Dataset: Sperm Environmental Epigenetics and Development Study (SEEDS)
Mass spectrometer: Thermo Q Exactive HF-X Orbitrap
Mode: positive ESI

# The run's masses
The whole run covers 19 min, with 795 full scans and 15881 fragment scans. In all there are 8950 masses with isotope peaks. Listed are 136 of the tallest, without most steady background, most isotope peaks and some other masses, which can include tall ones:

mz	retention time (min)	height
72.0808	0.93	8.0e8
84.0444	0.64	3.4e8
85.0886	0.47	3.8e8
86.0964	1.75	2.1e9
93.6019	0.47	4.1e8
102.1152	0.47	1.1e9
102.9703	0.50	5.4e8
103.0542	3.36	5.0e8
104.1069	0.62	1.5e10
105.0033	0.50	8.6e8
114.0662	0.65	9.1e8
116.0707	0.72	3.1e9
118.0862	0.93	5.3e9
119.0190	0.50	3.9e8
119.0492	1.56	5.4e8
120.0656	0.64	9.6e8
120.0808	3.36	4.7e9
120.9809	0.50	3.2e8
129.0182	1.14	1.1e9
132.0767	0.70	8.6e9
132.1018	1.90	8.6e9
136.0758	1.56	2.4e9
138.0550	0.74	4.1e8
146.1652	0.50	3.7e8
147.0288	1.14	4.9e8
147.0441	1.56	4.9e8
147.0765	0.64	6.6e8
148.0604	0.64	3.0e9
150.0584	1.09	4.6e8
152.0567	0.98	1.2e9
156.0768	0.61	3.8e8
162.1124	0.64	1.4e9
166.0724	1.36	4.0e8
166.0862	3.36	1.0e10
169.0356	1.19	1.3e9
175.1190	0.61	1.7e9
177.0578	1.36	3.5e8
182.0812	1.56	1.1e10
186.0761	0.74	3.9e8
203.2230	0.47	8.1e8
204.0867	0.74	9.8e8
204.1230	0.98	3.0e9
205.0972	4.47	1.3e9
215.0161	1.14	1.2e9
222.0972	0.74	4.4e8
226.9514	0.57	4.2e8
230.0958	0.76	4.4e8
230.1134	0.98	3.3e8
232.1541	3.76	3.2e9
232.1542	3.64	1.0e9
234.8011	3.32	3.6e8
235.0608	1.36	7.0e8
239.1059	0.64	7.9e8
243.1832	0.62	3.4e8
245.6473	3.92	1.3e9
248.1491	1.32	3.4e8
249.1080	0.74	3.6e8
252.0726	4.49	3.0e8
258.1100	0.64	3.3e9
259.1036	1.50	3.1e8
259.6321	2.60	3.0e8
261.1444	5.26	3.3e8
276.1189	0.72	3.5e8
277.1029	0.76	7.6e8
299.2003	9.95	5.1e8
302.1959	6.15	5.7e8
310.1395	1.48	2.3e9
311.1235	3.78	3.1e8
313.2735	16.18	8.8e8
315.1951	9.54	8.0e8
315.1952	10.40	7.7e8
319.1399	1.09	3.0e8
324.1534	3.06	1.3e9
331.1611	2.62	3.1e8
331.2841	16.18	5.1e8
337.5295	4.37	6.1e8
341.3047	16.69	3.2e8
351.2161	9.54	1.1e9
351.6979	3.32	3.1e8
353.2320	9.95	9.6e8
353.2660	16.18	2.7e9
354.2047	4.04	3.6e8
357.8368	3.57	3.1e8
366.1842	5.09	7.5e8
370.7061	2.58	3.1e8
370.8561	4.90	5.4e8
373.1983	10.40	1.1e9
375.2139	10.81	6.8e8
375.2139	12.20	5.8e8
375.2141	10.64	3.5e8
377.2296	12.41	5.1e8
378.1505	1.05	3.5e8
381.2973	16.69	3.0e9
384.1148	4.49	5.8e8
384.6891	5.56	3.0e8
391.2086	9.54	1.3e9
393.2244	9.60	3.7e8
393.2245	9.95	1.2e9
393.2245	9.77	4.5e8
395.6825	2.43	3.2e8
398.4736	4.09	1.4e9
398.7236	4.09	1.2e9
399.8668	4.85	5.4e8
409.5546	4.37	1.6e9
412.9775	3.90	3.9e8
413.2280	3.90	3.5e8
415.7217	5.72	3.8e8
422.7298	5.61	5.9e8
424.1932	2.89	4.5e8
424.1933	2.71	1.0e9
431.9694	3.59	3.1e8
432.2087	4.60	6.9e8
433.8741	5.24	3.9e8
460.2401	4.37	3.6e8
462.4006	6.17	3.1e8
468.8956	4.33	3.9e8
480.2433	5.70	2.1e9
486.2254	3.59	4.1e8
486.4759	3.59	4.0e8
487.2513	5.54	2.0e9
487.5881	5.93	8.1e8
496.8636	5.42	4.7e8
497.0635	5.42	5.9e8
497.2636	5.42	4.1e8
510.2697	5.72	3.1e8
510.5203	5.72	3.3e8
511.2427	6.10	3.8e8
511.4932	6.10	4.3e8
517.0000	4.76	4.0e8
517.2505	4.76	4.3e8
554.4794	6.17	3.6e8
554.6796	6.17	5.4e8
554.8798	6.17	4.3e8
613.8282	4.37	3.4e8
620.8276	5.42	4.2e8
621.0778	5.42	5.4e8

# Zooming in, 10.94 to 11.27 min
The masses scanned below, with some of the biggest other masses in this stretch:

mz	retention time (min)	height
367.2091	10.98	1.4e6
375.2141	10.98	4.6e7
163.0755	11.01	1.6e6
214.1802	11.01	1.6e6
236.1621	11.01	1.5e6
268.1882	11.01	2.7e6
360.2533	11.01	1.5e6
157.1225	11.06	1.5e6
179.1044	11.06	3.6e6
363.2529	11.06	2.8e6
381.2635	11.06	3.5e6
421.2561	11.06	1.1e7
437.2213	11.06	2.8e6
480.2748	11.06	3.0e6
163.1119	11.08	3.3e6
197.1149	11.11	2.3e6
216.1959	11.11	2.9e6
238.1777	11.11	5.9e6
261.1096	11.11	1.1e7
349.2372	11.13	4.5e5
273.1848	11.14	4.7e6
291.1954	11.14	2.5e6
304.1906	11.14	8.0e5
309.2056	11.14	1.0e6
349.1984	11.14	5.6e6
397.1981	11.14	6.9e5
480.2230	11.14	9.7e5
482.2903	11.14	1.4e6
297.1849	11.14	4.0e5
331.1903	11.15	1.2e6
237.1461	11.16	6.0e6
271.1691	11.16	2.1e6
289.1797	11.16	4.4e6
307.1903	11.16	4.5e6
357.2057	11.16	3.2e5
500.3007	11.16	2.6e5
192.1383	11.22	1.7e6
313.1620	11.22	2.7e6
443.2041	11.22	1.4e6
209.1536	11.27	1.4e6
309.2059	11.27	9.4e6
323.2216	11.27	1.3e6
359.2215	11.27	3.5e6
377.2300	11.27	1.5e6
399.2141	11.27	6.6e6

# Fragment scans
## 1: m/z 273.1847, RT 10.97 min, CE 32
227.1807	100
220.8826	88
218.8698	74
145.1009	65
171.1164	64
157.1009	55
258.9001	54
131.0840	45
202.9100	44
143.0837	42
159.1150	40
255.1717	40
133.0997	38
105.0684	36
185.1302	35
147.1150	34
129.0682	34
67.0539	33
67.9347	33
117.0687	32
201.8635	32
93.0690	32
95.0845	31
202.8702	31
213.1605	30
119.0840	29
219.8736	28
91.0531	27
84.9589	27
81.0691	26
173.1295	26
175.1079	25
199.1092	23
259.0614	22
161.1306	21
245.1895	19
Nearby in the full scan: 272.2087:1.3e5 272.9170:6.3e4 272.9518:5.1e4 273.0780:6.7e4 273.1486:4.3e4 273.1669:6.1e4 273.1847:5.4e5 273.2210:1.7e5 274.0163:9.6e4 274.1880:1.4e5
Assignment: Neutral losses: CO to 245.1895. By mass alone: 171.1164 C13H15+, 157.1009 C12H13+, 145.1009 C11H13+, 67.0539 C5H7+.

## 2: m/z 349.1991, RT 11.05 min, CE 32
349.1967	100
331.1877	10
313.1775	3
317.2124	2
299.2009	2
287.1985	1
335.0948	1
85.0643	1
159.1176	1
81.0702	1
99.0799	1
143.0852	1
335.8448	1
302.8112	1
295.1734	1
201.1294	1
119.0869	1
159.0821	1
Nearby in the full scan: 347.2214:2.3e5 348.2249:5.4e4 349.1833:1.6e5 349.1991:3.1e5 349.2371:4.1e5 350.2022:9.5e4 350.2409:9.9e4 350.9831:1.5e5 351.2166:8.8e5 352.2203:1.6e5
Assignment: Ion C18H30NaO5+, likely [M+Na]+ of C18H30O5; structure open. Confidence 0.74. The spectrum may be mixed.
Chance of each structure for C18H30O5 [M+Na]+: 2,3-Dinor-PGE1, CCCCCC(O)C=CC1C(O)CC(=O)C1CCCCC(=O)O: 0.07; 16-E1c-PhytoP, CCC(O)C=CC1C(O)CC(=O)C1CCCCCCCC(=O)O: 0.05; other: 0.88
Fragment ions: 81.0702 = C6H9+; 85.0643 = C5H9O+; 99.0799 = C6H11O+; 143.0852 = C11H11+; 159.1176 = C12H15+; 287.1985 = C17H28NaO2+; 331.1877 = C18H28NaO4+; 349.1967 = precursor

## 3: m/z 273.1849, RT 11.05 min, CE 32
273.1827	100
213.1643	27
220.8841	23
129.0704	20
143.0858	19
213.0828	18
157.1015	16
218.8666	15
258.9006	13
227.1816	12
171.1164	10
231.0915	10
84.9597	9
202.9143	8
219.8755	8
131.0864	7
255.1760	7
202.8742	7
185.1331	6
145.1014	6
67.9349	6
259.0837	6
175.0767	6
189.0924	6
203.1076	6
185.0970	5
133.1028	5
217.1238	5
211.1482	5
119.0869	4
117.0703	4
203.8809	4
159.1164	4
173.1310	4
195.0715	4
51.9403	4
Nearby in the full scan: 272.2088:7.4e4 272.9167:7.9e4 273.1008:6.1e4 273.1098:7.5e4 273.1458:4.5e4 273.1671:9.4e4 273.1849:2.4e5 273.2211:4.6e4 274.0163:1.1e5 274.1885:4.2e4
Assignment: Neutral losses: C2H4O2 to 213.1643. By mass alone: 171.1164 C13H15+, 159.1164 C12H15+, 157.1015 C12H13+, 145.1014 C11H13+, 143.0858 C11H11+, 129.0704 C10H9+, 117.0703 C9H9+. The spectrum may be mixed.

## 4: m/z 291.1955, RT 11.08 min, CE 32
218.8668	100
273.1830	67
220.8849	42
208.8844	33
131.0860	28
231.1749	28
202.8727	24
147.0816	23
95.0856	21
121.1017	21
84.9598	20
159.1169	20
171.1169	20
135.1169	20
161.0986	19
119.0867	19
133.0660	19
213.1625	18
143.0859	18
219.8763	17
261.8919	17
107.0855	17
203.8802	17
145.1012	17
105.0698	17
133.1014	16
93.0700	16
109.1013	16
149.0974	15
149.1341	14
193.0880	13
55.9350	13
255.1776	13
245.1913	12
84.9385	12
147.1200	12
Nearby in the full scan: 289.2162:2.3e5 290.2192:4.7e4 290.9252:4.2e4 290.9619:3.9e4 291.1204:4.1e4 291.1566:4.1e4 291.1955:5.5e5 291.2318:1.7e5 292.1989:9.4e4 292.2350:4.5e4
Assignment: The ion is C18H27O3+.

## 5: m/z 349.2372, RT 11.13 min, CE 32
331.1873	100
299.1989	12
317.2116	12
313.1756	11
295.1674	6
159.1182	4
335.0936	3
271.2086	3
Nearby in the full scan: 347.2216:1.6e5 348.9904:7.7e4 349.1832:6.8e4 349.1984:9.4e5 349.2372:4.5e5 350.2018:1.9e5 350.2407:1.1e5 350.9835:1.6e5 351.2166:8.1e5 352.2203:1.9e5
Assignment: The ion is C21H33O4+. A better scan would help confirm this. The spectrum may be mixed.

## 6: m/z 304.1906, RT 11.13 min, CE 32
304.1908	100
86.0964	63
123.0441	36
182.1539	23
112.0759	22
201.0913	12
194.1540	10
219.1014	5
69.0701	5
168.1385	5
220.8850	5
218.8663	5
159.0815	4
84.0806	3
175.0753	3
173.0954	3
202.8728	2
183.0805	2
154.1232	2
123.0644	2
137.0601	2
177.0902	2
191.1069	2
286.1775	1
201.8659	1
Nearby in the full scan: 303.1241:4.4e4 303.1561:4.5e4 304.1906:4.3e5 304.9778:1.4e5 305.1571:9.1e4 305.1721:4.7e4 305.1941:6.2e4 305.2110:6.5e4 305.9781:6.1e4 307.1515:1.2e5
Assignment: The ion is C18H26NO3+. Confidence 1.00.
Fragment ions: 69.0701 = C5H9+; 84.0806 = C5H10N+; 86.0964 = C5H12N+; 112.0759 = C6H10NO+; 123.0441 = C7H7O2+; 159.0815 = C11H11O+; 168.1385 = C10H18NO+; 173.0954 = C12H13O+; 175.0753 = C11H11O2+; 182.1539 = C11H20NO+; 194.1540 = C12H20NO+; 201.0913 = C13H13O2+; 219.1014 = C13H15O3+; 304.1908 = precursor

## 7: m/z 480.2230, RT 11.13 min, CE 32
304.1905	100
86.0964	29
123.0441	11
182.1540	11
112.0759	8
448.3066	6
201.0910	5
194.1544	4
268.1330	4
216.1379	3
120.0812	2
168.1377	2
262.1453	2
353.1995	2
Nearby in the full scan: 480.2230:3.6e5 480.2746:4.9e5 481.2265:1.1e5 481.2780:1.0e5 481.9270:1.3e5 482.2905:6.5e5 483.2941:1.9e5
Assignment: Ion C24H34NO9+, likely [M+H]+ of C24H33NO9; structure open. Confidence 0.93.
Fragment ions: 86.0964 = C5H12N+; 112.0759 = C6H10NO+; 123.0441 = C7H7O2+; 182.1540 = C11H20NO+; 194.1544 = C12H20NO+; 201.0910 = C13H13O2+; 304.1905 = C18H26NO3+

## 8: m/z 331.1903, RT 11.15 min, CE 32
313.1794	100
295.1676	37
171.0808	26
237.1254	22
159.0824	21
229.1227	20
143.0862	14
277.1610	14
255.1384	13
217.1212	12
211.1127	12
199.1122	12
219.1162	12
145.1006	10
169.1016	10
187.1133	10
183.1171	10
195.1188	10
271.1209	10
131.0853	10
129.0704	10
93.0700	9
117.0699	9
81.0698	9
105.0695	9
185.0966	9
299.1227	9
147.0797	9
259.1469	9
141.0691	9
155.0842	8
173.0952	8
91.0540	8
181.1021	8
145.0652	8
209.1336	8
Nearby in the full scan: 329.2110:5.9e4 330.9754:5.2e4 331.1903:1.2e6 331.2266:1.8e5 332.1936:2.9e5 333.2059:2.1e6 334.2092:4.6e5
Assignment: Neutral losses: H2O to 313.1794. By mass alone: 169.1016 C13H13+, 131.0853 C10H11+, 129.0704 C10H9+, 117.0699 C9H9+, 105.0695 C8H9+, 93.0700 C7H9+, 91.0540 C7H7+, 81.0698 C6H9+.

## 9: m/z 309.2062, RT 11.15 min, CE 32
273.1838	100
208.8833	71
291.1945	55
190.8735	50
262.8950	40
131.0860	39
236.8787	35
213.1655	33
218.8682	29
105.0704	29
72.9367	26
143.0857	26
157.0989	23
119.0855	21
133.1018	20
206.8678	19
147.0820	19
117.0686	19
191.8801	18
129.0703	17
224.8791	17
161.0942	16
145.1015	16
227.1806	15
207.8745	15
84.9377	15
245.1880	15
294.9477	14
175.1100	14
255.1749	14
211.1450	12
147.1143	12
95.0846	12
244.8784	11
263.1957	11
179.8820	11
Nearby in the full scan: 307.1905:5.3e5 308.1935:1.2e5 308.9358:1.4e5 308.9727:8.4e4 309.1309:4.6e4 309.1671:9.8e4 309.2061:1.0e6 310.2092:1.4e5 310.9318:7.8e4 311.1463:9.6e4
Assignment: Neutral losses: 3 H2O to 255.1749. By mass alone: 145.1015 C11H13+, 133.1018 C10H13+, 131.0860 C10H11+, 119.0855 C9H11+, 105.0704 C8H9+.

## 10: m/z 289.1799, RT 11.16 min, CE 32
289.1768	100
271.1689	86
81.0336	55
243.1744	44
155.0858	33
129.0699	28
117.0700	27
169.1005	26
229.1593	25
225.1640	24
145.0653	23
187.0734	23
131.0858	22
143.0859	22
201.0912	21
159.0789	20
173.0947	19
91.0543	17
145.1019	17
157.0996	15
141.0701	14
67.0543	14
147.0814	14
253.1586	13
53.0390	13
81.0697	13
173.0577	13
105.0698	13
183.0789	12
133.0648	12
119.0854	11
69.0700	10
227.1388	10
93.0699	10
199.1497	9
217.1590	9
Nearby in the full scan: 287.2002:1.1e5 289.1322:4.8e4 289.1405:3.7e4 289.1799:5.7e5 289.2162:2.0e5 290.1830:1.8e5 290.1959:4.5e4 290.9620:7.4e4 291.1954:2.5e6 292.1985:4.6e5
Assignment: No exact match. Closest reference: Arbaprostil, CCCCCC(C)(O)C=CC1C(O)CC(=O)C1CC=CCCCC(=O)O ([M+H-2H2O]+ 331.2268), shifted by -42.0470 (-C3H6). 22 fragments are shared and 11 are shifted. Ion formula C18H25O3+. Treat the relationship as a lead only.
Fragment ions: 53.0390 = C4H5+; 67.0543 = C5H7+; 69.0700 = C5H9+; 81.0336 = C5H5O+; 81.0697 = C6H9+; 91.0543 = C7H7+; 93.0699 = C7H9+; 105.0698 = C8H9+; 117.0700 = C9H9+; 119.0854 = C9H11+; 129.0699 = C10H9+; 131.0858 = C10H11+; 143.0859 = C11H11+; 145.0653 = C10H9O+; 145.1019 = C11H13+; 155.0858 = C12H11+; 169.1005 = C13H13+; 201.0912 = C13H13O2+; 217.1590 = C15H21O+; 225.1640 = C17H21+; 229.1593 = C16H21O+; 253.1586 = C18H21O+; 271.1689 = C18H23O2+; 289.1768 = precursor

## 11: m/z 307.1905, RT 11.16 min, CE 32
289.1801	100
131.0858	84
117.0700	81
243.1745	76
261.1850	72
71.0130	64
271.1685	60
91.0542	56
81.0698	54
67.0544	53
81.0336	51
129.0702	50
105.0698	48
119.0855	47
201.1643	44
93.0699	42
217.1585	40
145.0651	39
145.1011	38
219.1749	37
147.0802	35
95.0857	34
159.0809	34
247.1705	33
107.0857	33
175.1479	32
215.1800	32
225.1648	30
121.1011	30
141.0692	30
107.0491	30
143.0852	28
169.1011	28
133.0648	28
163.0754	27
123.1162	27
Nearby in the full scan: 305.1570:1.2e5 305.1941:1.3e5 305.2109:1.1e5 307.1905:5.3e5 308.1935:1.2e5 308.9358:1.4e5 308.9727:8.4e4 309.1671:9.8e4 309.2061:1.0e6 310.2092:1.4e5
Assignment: Level 3: related to the [M+H-H2O]+ ion of Prostaglandin E2, CCCCCC(O)C=CC1C(O)CC(=O)C1CC=CCCCC(=O)O, with -C2H4 (-28.0313 Da). 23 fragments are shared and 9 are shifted. Ion formula C18H27O4+. The link is tentative.
Fragment ions: 67.0544 = C5H7+; 71.0130 = C3H3O2+; 81.0698 = C6H9+; 91.0542 = C7H7+; 93.0699 = C7H9+; 95.0857 = C7H11+; 105.0698 = C8H9+; 107.0491 = C7H7O+; 107.0857 = C8H11+; 117.0700 = C9H9+; 119.0855 = C9H11+; 121.1011 = C9H13+; 129.0702 = C10H9+; 131.0858 = C10H11+; 133.0648 = C9H9O+; 141.0692 = C11H9+; 143.0852 = C11H11+; 145.0651 = C10H9O+; 145.1011 = C11H13+; 147.0802 = C10H11O+; 201.1643 = C15H21+; 217.1585 = C15H21O+; 219.1749 = C15H23O+; 243.1745 = C17H23O+; 271.1685 = C18H23O2+; 289.1801 = C18H25O3+

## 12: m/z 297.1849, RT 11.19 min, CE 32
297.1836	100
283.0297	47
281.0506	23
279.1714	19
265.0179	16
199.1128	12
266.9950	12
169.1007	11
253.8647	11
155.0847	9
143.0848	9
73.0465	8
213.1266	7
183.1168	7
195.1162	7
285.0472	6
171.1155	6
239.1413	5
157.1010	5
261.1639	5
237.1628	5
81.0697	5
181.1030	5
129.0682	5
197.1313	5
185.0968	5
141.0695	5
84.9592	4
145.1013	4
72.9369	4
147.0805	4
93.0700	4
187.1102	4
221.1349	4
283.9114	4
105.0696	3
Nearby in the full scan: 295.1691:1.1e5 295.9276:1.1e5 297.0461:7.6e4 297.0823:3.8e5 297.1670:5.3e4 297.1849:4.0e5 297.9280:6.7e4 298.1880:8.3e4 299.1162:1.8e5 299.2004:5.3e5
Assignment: Tentative composition C20H25O2+. The spectrum may be mixed.

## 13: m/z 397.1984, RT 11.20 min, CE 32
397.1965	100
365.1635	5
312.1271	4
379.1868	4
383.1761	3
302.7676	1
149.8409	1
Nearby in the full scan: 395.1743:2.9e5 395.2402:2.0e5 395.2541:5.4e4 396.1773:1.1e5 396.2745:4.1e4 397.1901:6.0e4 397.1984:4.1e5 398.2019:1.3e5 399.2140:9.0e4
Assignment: The ion is C22H30NaO5+. A better scan would help confirm this.

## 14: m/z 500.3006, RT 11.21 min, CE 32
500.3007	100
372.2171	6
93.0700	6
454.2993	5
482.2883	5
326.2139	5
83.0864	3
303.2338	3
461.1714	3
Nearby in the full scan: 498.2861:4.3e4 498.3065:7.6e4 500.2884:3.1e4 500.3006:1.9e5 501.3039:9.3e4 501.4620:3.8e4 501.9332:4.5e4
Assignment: Ion C29H42NO6+, likely [M+H]+ of C29H41NO6; structure open.

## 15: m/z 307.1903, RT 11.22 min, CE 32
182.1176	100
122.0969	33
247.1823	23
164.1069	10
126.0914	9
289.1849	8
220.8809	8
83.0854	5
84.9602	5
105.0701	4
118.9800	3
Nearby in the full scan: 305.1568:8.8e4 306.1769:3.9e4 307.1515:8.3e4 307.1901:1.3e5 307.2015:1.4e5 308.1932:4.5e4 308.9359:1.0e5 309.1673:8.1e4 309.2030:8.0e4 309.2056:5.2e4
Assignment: The ion is C18H27O4+. A better scan would help confirm this. Much of the strong signal is not assigned to this ion. The spectrum may be mixed.

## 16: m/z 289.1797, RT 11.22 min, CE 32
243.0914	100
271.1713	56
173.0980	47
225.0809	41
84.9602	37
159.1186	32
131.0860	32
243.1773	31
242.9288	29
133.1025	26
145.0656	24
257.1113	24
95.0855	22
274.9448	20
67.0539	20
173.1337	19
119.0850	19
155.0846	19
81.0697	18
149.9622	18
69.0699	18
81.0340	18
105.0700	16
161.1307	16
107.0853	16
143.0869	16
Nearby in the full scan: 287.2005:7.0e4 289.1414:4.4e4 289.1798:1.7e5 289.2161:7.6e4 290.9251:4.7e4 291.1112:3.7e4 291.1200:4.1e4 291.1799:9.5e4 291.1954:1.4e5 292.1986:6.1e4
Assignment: Comes out with scan 11, and the two masses fit one molecule, C18H26O4, as [M+H]+ there and [M+H-H2O]+ here. So this ion is probably C18H25O3+.

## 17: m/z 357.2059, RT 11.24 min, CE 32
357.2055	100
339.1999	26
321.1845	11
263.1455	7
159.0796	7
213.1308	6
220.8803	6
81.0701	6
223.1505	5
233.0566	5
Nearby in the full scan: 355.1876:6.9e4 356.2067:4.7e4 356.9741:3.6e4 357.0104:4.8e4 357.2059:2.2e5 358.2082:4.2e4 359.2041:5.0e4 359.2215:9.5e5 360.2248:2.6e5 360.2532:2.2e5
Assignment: Tentative composition C22H29O4+.

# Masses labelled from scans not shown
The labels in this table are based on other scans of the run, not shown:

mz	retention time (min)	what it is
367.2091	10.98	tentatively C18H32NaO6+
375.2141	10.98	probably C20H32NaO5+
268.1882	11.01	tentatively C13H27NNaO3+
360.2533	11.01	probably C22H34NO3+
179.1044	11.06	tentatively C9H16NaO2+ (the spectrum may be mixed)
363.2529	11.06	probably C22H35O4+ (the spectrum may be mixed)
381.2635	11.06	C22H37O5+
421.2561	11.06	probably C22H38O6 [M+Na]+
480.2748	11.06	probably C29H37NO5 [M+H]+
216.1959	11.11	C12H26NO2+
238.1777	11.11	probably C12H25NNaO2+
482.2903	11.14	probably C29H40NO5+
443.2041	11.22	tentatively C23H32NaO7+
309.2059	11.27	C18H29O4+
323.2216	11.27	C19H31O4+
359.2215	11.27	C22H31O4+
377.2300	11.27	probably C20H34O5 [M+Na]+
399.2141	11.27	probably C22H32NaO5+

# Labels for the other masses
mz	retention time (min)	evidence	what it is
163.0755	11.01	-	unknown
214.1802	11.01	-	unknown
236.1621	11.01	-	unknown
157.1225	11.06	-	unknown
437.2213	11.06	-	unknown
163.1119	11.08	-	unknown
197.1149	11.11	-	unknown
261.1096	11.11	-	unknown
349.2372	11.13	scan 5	probably C21H33O4+ (the spectrum may be mixed)
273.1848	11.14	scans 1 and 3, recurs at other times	unknown (perhaps background, or a peak's tail)
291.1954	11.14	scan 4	probably C18H27O3+
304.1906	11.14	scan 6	C18H26NO3+
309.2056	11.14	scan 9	unknown
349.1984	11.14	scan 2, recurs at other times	probably C18H30O5 [M+Na]+ (the spectrum may be mixed) (perhaps background, or a peak's tail)
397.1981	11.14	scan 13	probably C22H30NaO5+
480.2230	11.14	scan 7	probably C24H33NO9 [M+H]+
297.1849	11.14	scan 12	tentatively C20H25O2+ (the spectrum may be mixed)
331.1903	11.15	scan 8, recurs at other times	unknown (perhaps background, or a peak's tail)
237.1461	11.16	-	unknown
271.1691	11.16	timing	probably [M+H-2H2O]+ of the molecule that gives 307.1903 (C18H26O4)
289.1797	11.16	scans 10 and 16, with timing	probably [M+H-H2O]+ of the molecule that gives 307.1903 (C18H26O4)
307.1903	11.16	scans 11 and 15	C18H27O4+, which with 289.1797 and 271.1691 fits [M+H]+ of C18H26O4
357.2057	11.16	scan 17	tentatively C22H29O4+
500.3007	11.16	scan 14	probably C29H41NO6 [M+H]+
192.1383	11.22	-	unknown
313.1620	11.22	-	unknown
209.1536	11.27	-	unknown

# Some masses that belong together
- At 11.16 min, 3 masses probably come from one molecule, C18H26O4: 307.1903 [M+H]+, 289.1797 [M+H-H2O]+ and 271.1691 [M+H-2H2O]+.